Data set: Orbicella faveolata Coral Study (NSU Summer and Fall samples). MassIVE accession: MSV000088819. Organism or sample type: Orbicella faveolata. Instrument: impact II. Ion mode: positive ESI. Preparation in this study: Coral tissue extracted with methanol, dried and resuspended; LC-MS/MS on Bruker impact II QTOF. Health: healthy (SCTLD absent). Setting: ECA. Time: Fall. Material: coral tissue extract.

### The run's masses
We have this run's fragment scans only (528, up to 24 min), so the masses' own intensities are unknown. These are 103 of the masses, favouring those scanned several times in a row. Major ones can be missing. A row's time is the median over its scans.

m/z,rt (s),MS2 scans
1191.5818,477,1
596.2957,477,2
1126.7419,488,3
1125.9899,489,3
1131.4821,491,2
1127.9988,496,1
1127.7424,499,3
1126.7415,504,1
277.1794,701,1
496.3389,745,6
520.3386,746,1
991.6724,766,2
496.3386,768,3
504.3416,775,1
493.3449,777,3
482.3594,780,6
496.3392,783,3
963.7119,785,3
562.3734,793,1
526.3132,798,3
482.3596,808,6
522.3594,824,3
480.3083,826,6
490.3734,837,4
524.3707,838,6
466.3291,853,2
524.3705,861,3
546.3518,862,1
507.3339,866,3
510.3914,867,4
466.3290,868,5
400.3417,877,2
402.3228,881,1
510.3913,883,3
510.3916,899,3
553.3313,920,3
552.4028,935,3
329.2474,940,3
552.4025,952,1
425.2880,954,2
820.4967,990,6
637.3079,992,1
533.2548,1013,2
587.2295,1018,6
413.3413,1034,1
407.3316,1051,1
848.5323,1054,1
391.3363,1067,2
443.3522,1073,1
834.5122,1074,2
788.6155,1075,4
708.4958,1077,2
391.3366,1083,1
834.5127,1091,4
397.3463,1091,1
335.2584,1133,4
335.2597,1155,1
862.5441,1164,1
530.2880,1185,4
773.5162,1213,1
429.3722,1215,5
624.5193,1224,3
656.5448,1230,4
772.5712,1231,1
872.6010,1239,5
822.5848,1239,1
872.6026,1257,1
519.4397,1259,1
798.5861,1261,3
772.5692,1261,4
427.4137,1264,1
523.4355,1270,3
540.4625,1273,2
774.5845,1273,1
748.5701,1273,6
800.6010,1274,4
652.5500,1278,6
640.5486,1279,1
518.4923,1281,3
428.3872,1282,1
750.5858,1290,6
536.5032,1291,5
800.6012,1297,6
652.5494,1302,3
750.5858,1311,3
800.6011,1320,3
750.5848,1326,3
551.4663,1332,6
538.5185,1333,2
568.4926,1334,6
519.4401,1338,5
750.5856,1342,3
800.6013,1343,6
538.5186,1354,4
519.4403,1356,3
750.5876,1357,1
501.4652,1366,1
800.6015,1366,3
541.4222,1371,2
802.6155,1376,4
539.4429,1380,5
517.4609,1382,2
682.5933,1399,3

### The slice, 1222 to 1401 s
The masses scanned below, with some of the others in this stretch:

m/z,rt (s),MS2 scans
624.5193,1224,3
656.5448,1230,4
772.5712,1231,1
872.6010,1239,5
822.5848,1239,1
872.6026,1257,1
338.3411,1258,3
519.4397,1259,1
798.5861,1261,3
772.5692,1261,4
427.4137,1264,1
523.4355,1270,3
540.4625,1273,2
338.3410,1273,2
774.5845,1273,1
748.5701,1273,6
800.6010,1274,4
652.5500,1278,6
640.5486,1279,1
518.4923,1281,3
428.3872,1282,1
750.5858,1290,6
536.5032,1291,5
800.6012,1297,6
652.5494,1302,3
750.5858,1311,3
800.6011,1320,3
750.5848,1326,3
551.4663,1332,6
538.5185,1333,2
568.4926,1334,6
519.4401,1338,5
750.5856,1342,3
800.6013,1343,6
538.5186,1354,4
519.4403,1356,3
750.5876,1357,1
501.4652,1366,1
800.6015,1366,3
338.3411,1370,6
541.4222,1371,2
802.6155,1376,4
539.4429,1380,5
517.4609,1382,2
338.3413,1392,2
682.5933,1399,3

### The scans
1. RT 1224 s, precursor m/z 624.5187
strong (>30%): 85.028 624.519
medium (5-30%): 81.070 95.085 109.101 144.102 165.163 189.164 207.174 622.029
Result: Candidate ion formulas, none certain: C37H70NO6+, score 0.72. Assuming C37H70NO6+: assigned product ions: 207.174 C14H23O+, 189.164 C14H21+, 165.163 C12H21+, 109.101 C8H13+, 95.085 C7H11+, 85.028 C4H5O2+, 81.070 C6H9+.

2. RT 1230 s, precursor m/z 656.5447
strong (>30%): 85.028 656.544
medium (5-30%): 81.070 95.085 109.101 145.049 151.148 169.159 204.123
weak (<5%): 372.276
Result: By mass alone: 169.159 C11H21O+, 151.148 C11H19+, 109.101 C8H13+, 95.085 C7H11+, 85.028 C4H5O2+, 81.070 C6H9+.

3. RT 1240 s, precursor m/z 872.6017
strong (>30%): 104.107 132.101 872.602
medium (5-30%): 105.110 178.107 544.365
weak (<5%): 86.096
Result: Best ion formula, uncertain: C54H82NO8+.
Peak assignments: m/z 872.602 C54H82NO8+ precursor; m/z 544.365 C32H50NO6+; m/z 178.107 C7H16NO4+; m/z 132.101 C6H14NO2+; m/z 104.107 C5H14NO+

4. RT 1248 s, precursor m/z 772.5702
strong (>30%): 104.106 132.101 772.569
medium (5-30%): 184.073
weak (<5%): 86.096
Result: Best ion formula, uncertain: C46H78NO8+.
Peak assignments: m/z 772.569 C46H78NO8+ precursor; m/z 132.101 C6H14NO2+; m/z 104.106 C5H14NO+; m/z 86.096 C5H12N+

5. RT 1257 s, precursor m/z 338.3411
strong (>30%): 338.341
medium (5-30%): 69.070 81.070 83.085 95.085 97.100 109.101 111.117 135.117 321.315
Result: Tentative: FA 22:1 amide (C22H43NO, [M+H]+). Compound class: fatty acid amide.
Peak assignments: m/z 338.341 C22H44NO+ precursor; m/z 321.315 C22H41O+ (loss of NH3); m/z 135.117 C10H15+; m/z 111.117 C8H15+; m/z 109.101 C8H13+; m/z 97.100 C7H13+; m/z 95.085 C7H11+; m/z 83.085 C6H11+; m/z 81.070 C6H9+; m/z 69.070 C5H9+

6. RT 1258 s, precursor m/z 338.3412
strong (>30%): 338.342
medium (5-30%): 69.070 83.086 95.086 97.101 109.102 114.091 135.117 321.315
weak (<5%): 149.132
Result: Level 3: C22H43NO | [M+H]+ | FA 22:1 amide or isomer. Compound class: fatty acid amide.
Peak assignments: m/z 338.342 C22H44NO+ precursor; m/z 321.315 C22H41O+ (loss of NH3); m/z 149.132 C11H17+; m/z 135.117 C10H15+; m/z 114.091 C6H12NO+; m/z 97.101 C7H13+; m/z 95.086 C7H11+; m/z 83.086 C6H11+; m/z 69.070 C5H9+

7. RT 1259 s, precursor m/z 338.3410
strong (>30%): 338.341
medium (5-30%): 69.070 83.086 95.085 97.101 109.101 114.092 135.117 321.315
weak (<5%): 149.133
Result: [M+H]+ of C22H43NO. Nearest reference: FA 22:1 amide; the fit is partial. Class: fatty acid amide.
Peak assignments: m/z 338.341 C22H44NO+ precursor; m/z 321.315 C22H41O+ (loss of NH3); m/z 149.133 C11H17+; m/z 135.117 C10H15+; m/z 114.092 C6H12NO+; m/z 109.101 C8H13+; m/z 97.101 C7H13+; m/z 95.085 C7H11+; m/z 83.086 C6H11+; m/z 69.070 C5H9+

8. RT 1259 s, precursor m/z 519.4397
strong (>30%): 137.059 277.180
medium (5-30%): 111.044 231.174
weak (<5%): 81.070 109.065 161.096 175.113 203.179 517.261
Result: Candidate ion formulas, none certain: C33H59O4+, score 0.87. Top candidate: [M+H]+ of C33H58O4. Assuming C33H59O4+: assigned ions: 277.180 C17H25O3+, 231.174 C16H23O+, 137.059 C8H9O2+, 111.044 C6H7O2+.

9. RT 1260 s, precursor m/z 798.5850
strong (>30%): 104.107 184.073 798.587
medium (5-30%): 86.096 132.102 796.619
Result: By mass alone: 104.107 C5H14NO+, 86.096 C5H12N+. Commonly read as 104.107 (choline), though other structures fit.

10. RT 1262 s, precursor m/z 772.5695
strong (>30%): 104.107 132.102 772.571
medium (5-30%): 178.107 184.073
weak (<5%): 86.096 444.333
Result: Best ion formula, uncertain: C46H78NO8+.
Peak assignments: m/z 772.571 C46H78NO8+ precursor; m/z 178.107 C7H16NO4+; m/z 132.102 C6H14NO2+; m/z 104.107 C5H14NO+; m/z 86.096 C5H12N+

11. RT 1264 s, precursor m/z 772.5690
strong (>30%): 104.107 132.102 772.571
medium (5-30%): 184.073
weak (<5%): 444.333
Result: Best ion formula, uncertain: C46H78NO8+.
Peak assignments: m/z 772.571 C46H78NO8+ precursor; m/z 132.102 C6H14NO2+; m/z 104.107 C5H14NO+

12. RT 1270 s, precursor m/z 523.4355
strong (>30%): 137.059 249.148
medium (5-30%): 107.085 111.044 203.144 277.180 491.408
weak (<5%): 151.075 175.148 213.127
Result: Best ion formula, uncertain: C32H59O5+. This ion alone may not settle the call.
Peak assignments: m/z 491.408 C31H55O4+ (loss of CH4O); m/z 277.180 C17H25O3+; m/z 249.148 C15H21O3+; m/z 213.127 C15H17O+; m/z 175.148 C13H19+; m/z 137.059 C8H9O2+; m/z 111.044 C6H7O2+; m/z 107.085 C8H11+

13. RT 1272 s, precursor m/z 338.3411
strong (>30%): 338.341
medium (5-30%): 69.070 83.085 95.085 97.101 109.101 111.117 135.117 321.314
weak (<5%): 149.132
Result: Tentative: FA 22:1 amide (C22H43NO, [M+H]+). Class: fatty acid amide.
Peak assignments: m/z 338.341 C22H44NO+ precursor; m/z 321.314 C22H41O+ (loss of NH3); m/z 149.132 C11H17+; m/z 135.117 C10H15+; m/z 111.117 C8H15+; m/z 109.101 C8H13+; m/z 97.101 C7H13+; m/z 95.085 C7H11+; m/z 83.085 C6H11+; m/z 69.070 C5H9+

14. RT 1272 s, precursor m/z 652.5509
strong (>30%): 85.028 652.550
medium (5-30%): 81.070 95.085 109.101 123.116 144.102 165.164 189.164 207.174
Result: Ion C39H74NO6+, likely [M]+ of C39H74NO6; structure open. A better scan would help confirm this.
Peak assignments: m/z 652.550 C39H74NO6+ precursor; m/z 207.174 C14H23O+; m/z 189.164 C14H21+; m/z 165.164 C12H21+; m/z 144.102 C7H14NO2+; m/z 123.116 C9H15+; m/z 109.101 C8H13+; m/z 95.085 C7H11+; m/z 85.028 C4H5O2+; m/z 81.070 C6H9+

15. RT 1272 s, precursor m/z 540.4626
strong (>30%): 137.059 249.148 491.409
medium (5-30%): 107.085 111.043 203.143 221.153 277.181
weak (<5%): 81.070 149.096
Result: Ion C32H62NO5+, likely [M+NH4]+ of C32H58O5; structure open.
Peak assignments: m/z 491.409 C31H55O4+; m/z 249.148 C15H21O3+; m/z 221.153 C14H21O2+; m/z 203.143 C14H19O+; m/z 149.096 C10H13O+; m/z 137.059 C8H9O2+; m/z 111.043 C6H7O2+; m/z 107.085 C8H11+

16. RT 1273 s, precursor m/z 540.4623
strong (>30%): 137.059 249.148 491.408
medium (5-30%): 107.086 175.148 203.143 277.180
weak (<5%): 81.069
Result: Best ion formula, uncertain: C32H62NO5+.
Peak assignments: m/z 491.408 C31H55O4+; m/z 277.180 C17H25O3+; m/z 249.148 C15H21O3+; m/z 203.143 C14H19O+; m/z 175.148 C13H19+; m/z 137.059 C8H9O2+; m/z 107.086 C8H11+; m/z 81.069 C6H9+

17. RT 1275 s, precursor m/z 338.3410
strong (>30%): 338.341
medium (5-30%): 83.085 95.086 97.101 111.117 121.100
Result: Ion formula C22H44NO+; adduct and structure open.
Peak assignments: m/z 338.341 C22H44NO+ precursor; m/z 111.117 C8H15+; m/z 97.101 C7H13+; m/z 95.086 C7H11+; m/z 83.085 C6H11+

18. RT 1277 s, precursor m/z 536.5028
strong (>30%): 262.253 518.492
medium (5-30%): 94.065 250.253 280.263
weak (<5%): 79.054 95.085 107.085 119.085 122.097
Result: Ion C34H66NO3+, likely [M+H]+ of C34H65NO3; structure open.
Peak assignments: m/z 518.492 C34H64NO2+ (loss of H2O); m/z 280.263 C18H34NO+; m/z 262.253 C18H32N+; m/z 250.253 C17H32N+; m/z 95.085 C7H11+; m/z 94.065 C6H8N+

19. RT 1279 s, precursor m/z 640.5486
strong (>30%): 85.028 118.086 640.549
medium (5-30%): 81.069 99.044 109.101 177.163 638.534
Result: Candidate ion formulas, none certain: C38H74NO6+, score 0.78. Assuming C38H74NO6+: fragments: 177.163 C13H21+, 109.101 C8H13+, 99.044 C5H7O2+, 85.028 C4H5O2+, 81.069 C6H9+.

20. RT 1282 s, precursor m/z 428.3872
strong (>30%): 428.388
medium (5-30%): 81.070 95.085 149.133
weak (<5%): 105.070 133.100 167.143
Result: Ion formula C29H50NO+; adduct and structure open. A better scan would help confirm this.
Peak assignments: m/z 428.388 C29H50NO+ precursor; m/z 167.143 C11H19O+; m/z 149.133 C11H17+; m/z 133.100 C10H13+; m/z 105.070 C8H9+; m/z 95.085 C7H11+; m/z 81.070 C6H9+

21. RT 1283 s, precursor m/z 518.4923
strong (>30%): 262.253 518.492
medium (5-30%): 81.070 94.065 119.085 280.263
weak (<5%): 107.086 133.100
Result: Ion C34H64NO2+, likely [M+H-H2O]+ of C34H65NO3; structure open.
Peak assignments: m/z 518.492 C34H64NO2+ precursor; m/z 280.263 C18H34NO+; m/z 262.253 C18H32N+; m/z 119.085 C9H11+; m/z 94.065 C6H8N+; m/z 81.070 C6H9+

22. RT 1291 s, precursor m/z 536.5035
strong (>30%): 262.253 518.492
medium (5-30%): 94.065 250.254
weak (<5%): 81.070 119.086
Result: Ion C34H66NO3+, likely [M+H]+ of C34H65NO3; structure open.
Peak assignments: m/z 518.492 C34H64NO2+ (loss of H2O); m/z 262.253 C18H32N+; m/z 250.254 C17H32N+; m/z 119.086 C9H11+; m/z 94.065 C6H8N+; m/z 81.070 C6H9+

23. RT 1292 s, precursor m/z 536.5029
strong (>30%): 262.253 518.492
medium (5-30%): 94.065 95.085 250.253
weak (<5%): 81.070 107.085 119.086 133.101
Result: Ion C34H66NO3+, likely [M+H]+ of C34H65NO3; structure open.
Peak assignments: m/z 518.492 C34H64NO2+ (loss of H2O); m/z 262.253 C18H32N+; m/z 250.253 C17H32N+; m/z 119.086 C9H11+; m/z 95.085 C7H11+; m/z 94.065 C6H8N+; m/z 81.070 C6H9+

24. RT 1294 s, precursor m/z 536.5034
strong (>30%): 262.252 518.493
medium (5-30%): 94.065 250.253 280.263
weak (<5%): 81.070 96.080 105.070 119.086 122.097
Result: Ion C34H66NO3+, likely [M+H]+ of C34H65NO3; structure open.
Peak assignments: m/z 518.493 C34H64NO2+ (loss of H2O); m/z 280.263 C18H34NO+; m/z 262.252 C18H32N+; m/z 250.253 C17H32N+; m/z 119.086 C9H11+; m/z 94.065 C6H8N+

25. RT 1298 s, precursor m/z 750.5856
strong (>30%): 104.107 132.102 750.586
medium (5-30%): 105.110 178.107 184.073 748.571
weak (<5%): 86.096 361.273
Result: Ion C44H80NO8+, likely [M+H]+ of C44H79NO8; structure open. Class: Glycerolipids.
Peak assignments: m/z 750.586 C44H80NO8+ precursor; m/z 361.273 C23H37O3+; m/z 178.107 C7H16NO4+; m/z 132.102 C6H14NO2+; m/z 104.107 C5H14NO+

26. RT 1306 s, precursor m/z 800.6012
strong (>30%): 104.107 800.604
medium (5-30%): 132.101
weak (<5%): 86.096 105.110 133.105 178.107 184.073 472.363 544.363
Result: Best ion formula, uncertain: C48H82NO8+.
Peak assignments: m/z 800.604 C48H82NO8+ precursor; m/z 472.363 C26H50NO6+; m/z 178.107 C7H16NO4+; m/z 132.101 C6H14NO2+; m/z 104.107 C5H14NO+; m/z 86.096 C5H12N+

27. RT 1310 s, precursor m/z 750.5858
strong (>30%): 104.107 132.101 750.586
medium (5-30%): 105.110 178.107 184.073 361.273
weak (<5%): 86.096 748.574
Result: Ion formula C44H80NO8+; adduct and structure open. Class: Glycerolipids.
Peak assignments: m/z 750.586 C44H80NO8+ precursor; m/z 361.273 C23H37O3+; m/z 178.107 C7H16NO4+; m/z 132.101 C6H14NO2+; m/z 104.107 C5H14NO+; m/z 86.096 C5H12N+

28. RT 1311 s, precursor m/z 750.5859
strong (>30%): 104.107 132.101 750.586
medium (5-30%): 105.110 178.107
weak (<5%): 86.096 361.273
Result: Ion formula C44H80NO8+; adduct and structure open. Class: Glycerolipids.
Peak assignments: m/z 750.586 C44H80NO8+ precursor; m/z 178.107 C7H16NO4+; m/z 132.101 C6H14NO2+; m/z 104.107 C5H14NO+; m/z 86.096 C5H12N+

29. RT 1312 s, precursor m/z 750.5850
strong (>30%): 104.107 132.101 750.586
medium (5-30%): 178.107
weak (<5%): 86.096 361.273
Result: Ion formula C44H80NO8+; adduct and structure open. Class: Glycerolipids.
Peak assignments: m/z 750.586 C44H80NO8+ precursor; m/z 361.273 C23H37O3+; m/z 178.107 C7H16NO4+; m/z 132.101 C6H14NO2+; m/z 104.107 C5H14NO+; m/z 86.096 C5H12N+

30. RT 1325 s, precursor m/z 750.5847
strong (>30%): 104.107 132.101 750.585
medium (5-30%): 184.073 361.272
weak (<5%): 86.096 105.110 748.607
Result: Ion formula C44H80NO8+; adduct and structure open. Class: Glycerolipids.
Peak assignments: m/z 750.585 C44H80NO8+ precursor; m/z 361.272 C23H37O3+; m/z 132.101 C6H14NO2+; m/z 104.107 C5H14NO+; m/z 86.096 C5H12N+

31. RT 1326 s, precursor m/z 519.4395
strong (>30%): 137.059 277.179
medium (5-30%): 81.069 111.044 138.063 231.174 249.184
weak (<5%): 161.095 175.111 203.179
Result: Candidate ion formulas, none certain: C33H59O4+, score 0.87. Top candidate: [M+H]+ of C33H58O4. Assuming C33H59O4+: assigned ions: 277.179 C17H25O3+, 249.184 C16H25O2+, 231.174 C16H23O+, 203.179 C15H23+, 161.095 C11H13O+, 137.059 C8H9O2+, 111.044 C6H7O2+, 81.069 C6H9+.

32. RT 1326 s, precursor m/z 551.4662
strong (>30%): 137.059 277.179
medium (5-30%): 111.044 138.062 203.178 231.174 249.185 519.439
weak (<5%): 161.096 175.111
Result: Neutral losses: CH4O to 519.439. Candidate ion formulas, none certain: C34H63O5+, score 0.84. Assuming C34H63O5+: peaks explained: 519.439 C33H59O4+, 277.179 C17H25O3+, 249.185 C16H25O2+, 231.174 C16H23O+, 203.178 C15H23+, 137.059 C8H9O2+, 111.044 C6H7O2+.

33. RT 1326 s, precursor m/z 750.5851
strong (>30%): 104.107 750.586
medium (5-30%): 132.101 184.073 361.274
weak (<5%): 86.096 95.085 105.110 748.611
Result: Ion formula C44H80NO8+; adduct and structure open. Class: Glycerolipids.
Peak assignments: m/z 750.586 C44H80NO8+ precursor; m/z 361.274 C23H37O3+; m/z 132.101 C6H14NO2+; m/z 104.107 C5H14NO+

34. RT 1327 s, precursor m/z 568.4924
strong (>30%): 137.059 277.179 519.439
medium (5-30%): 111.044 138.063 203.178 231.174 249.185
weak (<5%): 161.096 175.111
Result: Candidate ion formulas, none certain: C34H66NO5+, score 0.89. Assuming C34H66NO5+: peaks explained: 519.439 C33H59O4+, 277.179 C17H25O3+, 249.185 C16H25O2+, 231.174 C16H23O+, 203.178 C15H23+, 175.111 C12H15O+, 161.096 C11H13O+, 137.059 C8H9O2+, 111.044 C6H7O2+.

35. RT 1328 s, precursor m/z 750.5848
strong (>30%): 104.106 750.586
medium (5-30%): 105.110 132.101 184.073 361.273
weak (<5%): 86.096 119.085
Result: Ion formula C44H80NO8+; adduct and structure open. Class: Glycerolipids.
Peak assignments: m/z 750.586 C44H80NO8+ precursor; m/z 361.273 C23H37O3+; m/z 132.101 C6H14NO2+; m/z 104.106 C5H14NO+

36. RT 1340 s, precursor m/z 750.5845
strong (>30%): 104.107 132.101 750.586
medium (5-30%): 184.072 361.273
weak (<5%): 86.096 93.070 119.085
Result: Ion formula C44H80NO8+; adduct and structure open. Class: Glycerolipids.
Peak assignments: m/z 750.586 C44H80NO8+ precursor; m/z 361.273 C23H37O3+; m/z 132.101 C6H14NO2+; m/z 104.107 C5H14NO+; m/z 86.096 C5H12N+

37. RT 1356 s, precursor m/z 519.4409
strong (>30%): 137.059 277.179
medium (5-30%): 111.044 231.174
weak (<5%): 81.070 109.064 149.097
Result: Candidate ion formulas, none certain: C33H59O4+, score 0.86. Top candidate: [M+H]+ of C33H58O4. Assuming C33H59O4+: peaks explained: 277.179 C17H25O3+, 231.174 C16H23O+, 137.059 C8H9O2+, 111.044 C6H7O2+, 109.064 C7H9O+, 81.070 C6H9+.

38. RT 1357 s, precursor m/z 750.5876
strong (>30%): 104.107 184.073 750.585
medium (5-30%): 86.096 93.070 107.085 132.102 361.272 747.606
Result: By mass alone: 107.085 C8H11+, 104.107 C5H14NO+, 93.070 C7H9+, 86.096 C5H12N+. Commonly read as 104.107 (choline), though other structures fit.

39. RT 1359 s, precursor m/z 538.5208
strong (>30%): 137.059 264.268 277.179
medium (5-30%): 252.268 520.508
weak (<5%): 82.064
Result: A weak lead: Cer 34:1;O2, C34H67NO3, [M+H]+.
Peak assignments: m/z 520.508 C34H66NO2+ (loss of H2O); m/z 264.268 C18H34N+; m/z 252.268 C17H34N+; m/z 137.059 C8H9O2+; m/z 82.064 C5H8N+

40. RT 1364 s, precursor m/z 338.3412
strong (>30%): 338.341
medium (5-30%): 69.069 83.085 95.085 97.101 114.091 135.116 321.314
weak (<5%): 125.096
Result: A weak lead: FA 22:1 amide, C22H43NO, [M+H]+.
Peak assignments: m/z 338.341 C22H44NO+ precursor; m/z 321.314 C22H41O+ (loss of NH3); m/z 135.116 C10H15+; m/z 125.096 C8H13O+; m/z 114.091 C6H12NO+; m/z 97.101 C7H13+; m/z 95.085 C7H11+; m/z 83.085 C6H11+; m/z 69.069 C5H9+

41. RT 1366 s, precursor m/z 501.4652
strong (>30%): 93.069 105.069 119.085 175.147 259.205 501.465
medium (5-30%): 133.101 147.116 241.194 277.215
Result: Best ion formula, uncertain: C34H61O2+.
Peak assignments: m/z 501.465 C34H61O2+ precursor; m/z 277.215 C18H29O2+; m/z 259.205 C18H27O+; m/z 241.194 C18H25+; m/z 175.147 C13H19+; m/z 147.116 C11H15+; m/z 133.101 C10H13+; m/z 119.085 C9H11+; m/z 105.069 C8H9+; m/z 93.069 C7H9+

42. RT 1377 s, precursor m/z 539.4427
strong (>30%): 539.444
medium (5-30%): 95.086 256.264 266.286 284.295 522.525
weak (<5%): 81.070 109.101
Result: By mass alone: 109.101 C8H13+, 95.086 C7H11+, 81.070 C6H9+.

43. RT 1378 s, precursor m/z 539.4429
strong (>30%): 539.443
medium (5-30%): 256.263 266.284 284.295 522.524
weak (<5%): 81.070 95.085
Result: By mass alone: 95.085 C7H11+, 81.070 C6H9+.

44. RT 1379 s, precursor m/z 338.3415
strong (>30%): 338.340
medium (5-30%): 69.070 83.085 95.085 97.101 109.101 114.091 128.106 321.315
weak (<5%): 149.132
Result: Ion C22H44NO+, likely [M+H]+ of C22H43NO; structure open.
Peak assignments: m/z 338.340 C22H44NO+ precursor; m/z 321.315 C22H41O+ (loss of NH3); m/z 149.132 C11H17+; m/z 128.106 C7H14NO+; m/z 114.091 C6H12NO+; m/z 109.101 C8H13+; m/z 97.101 C7H13+; m/z 95.085 C7H11+; m/z 83.085 C6H11+; m/z 69.070 C5H9+

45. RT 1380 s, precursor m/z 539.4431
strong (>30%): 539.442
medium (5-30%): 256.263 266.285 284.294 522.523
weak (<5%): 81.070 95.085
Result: By mass alone: 95.085 C7H11+, 81.070 C6H9+.

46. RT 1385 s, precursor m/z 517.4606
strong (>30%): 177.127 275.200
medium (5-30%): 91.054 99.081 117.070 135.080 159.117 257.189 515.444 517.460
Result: Candidate ion formulas, none certain: C34H61O3+, score 0.87. Top candidate: [M+H]+ of C34H60O3. Assuming C34H61O3+: assigned product ions: 275.200 C18H27O2+, 257.189 C18H25O+, 177.127 C12H17O+, 159.117 C12H15+, 135.080 C9H11O+, 117.070 C9H9+, 99.081 C6H11O+, 91.054 C7H7+.

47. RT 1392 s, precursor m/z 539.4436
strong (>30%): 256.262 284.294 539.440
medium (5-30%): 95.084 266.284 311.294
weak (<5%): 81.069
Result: By mass alone: 95.084 C7H11+, 81.069 C6H9+. Candidate ion formulas, none certain: C31H59N2O5+, score 0.16.

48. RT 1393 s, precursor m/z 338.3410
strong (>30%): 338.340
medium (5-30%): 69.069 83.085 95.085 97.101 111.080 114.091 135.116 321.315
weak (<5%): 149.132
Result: Ion C22H44NO+, likely [M+H]+ of C22H43NO; structure open.
Peak assignments: m/z 338.340 C22H44NO+ precursor; m/z 321.315 C22H41O+ (loss of NH3); m/z 149.132 C11H17+; m/z 135.116 C10H15+; m/z 114.091 C6H12NO+; m/z 111.080 C7H11O+; m/z 97.101 C7H13+; m/z 95.085 C7H11+; m/z 83.085 C6H11+; m/z 69.069 C5H9+

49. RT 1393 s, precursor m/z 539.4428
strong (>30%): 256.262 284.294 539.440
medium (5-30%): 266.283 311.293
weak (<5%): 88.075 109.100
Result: By mass alone: 109.100 C8H13+, 88.075 C4H10NO+. Candidate ion formulas, none certain: C31H59N2O5+, score 0.29.

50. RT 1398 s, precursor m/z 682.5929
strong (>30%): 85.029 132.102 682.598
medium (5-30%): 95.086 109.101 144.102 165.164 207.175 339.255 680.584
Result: By mass alone: 165.164 C12H21+, 144.102 C7H14NO2+, 132.102 C6H14NO2+, 109.101 C8H13+, 95.086 C7H11+, 85.029 C4H5O2+. Candidate ion formulas, none certain: C41H80NO6+, score 0.44.

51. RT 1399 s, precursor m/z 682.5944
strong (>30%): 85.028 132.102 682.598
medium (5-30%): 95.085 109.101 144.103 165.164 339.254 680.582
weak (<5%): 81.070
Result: Candidate ion formulas, none certain: C41H80NO6+, score 0.54. Assuming C41H80NO6+: peaks explained: 165.164 C12H21+, 109.101 C8H13+, 95.085 C7H11+, 85.028 C4H5O2+, 81.070 C6H9+.

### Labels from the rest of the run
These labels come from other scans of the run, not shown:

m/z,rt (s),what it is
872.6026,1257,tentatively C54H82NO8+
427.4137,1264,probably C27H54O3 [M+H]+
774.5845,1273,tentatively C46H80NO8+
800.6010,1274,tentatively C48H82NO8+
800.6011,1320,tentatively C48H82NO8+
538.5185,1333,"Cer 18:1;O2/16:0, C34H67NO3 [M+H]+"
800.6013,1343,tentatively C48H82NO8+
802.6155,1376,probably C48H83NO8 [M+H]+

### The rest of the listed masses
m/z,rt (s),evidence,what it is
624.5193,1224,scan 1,not assigned
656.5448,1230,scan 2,not assigned
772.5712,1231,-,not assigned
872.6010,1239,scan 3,tentatively C54H82NO8+
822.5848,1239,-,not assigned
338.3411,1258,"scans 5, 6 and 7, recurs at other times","tentatively FA 22:1 amide or an isomer, C22H43NO [M+H]+, usually a lab contaminant (perhaps background, or a peak's tail)"
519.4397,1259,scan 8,not assigned
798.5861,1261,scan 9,not assigned
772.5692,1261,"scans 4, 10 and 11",tentatively C46H78NO8+
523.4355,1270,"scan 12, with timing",probably [M+H]+ of the molecule that gives 540.4625 (C32H58O5)
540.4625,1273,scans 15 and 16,probably C32H58O5 [M+NH4]+
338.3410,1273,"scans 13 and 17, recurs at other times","tentatively FA 22:1 amide or an isomer, C22H43NO [M+H]+, usually a lab contaminant (perhaps background, or a peak's tail)"
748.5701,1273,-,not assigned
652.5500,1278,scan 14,probably C39H74NO6 [M]+
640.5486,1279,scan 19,not assigned
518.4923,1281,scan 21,probably C34H65NO3 [M+H-H2O]+
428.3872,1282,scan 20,probably C29H50NO+
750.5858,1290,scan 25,probably C44H79NO8 [M+H]+
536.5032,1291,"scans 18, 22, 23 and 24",probably C34H65NO3 [M+H]+
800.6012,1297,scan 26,tentatively C48H82NO8+
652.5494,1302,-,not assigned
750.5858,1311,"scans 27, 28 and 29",C44H80NO8+
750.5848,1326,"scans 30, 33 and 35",C44H80NO8+
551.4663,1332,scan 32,not assigned
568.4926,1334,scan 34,not assigned
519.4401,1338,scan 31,not assigned
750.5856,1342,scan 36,C44H80NO8+
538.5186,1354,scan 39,"tentatively Cer 34:1;O2, C34H67NO3 [M+H]+"
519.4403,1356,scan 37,not assigned
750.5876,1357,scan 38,not assigned
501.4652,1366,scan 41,tentatively C34H61O2+
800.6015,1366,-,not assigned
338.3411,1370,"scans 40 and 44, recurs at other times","tentatively FA 22:1 amide, C22H43NO [M+H]+, usually a lab contaminant (perhaps background, or a peak's tail)"
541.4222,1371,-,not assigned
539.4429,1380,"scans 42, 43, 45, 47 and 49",not assigned
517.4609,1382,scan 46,not assigned
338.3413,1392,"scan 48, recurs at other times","probably C22H43NO [M+H]+ (perhaps background, or a peak's tail)"
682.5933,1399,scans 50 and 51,not assigned

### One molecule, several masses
- At 1273 s, 2 masses probably come from one molecule, C32H58O5: 540.4625 [M+NH4]+ and 523.4355 [M+H]+.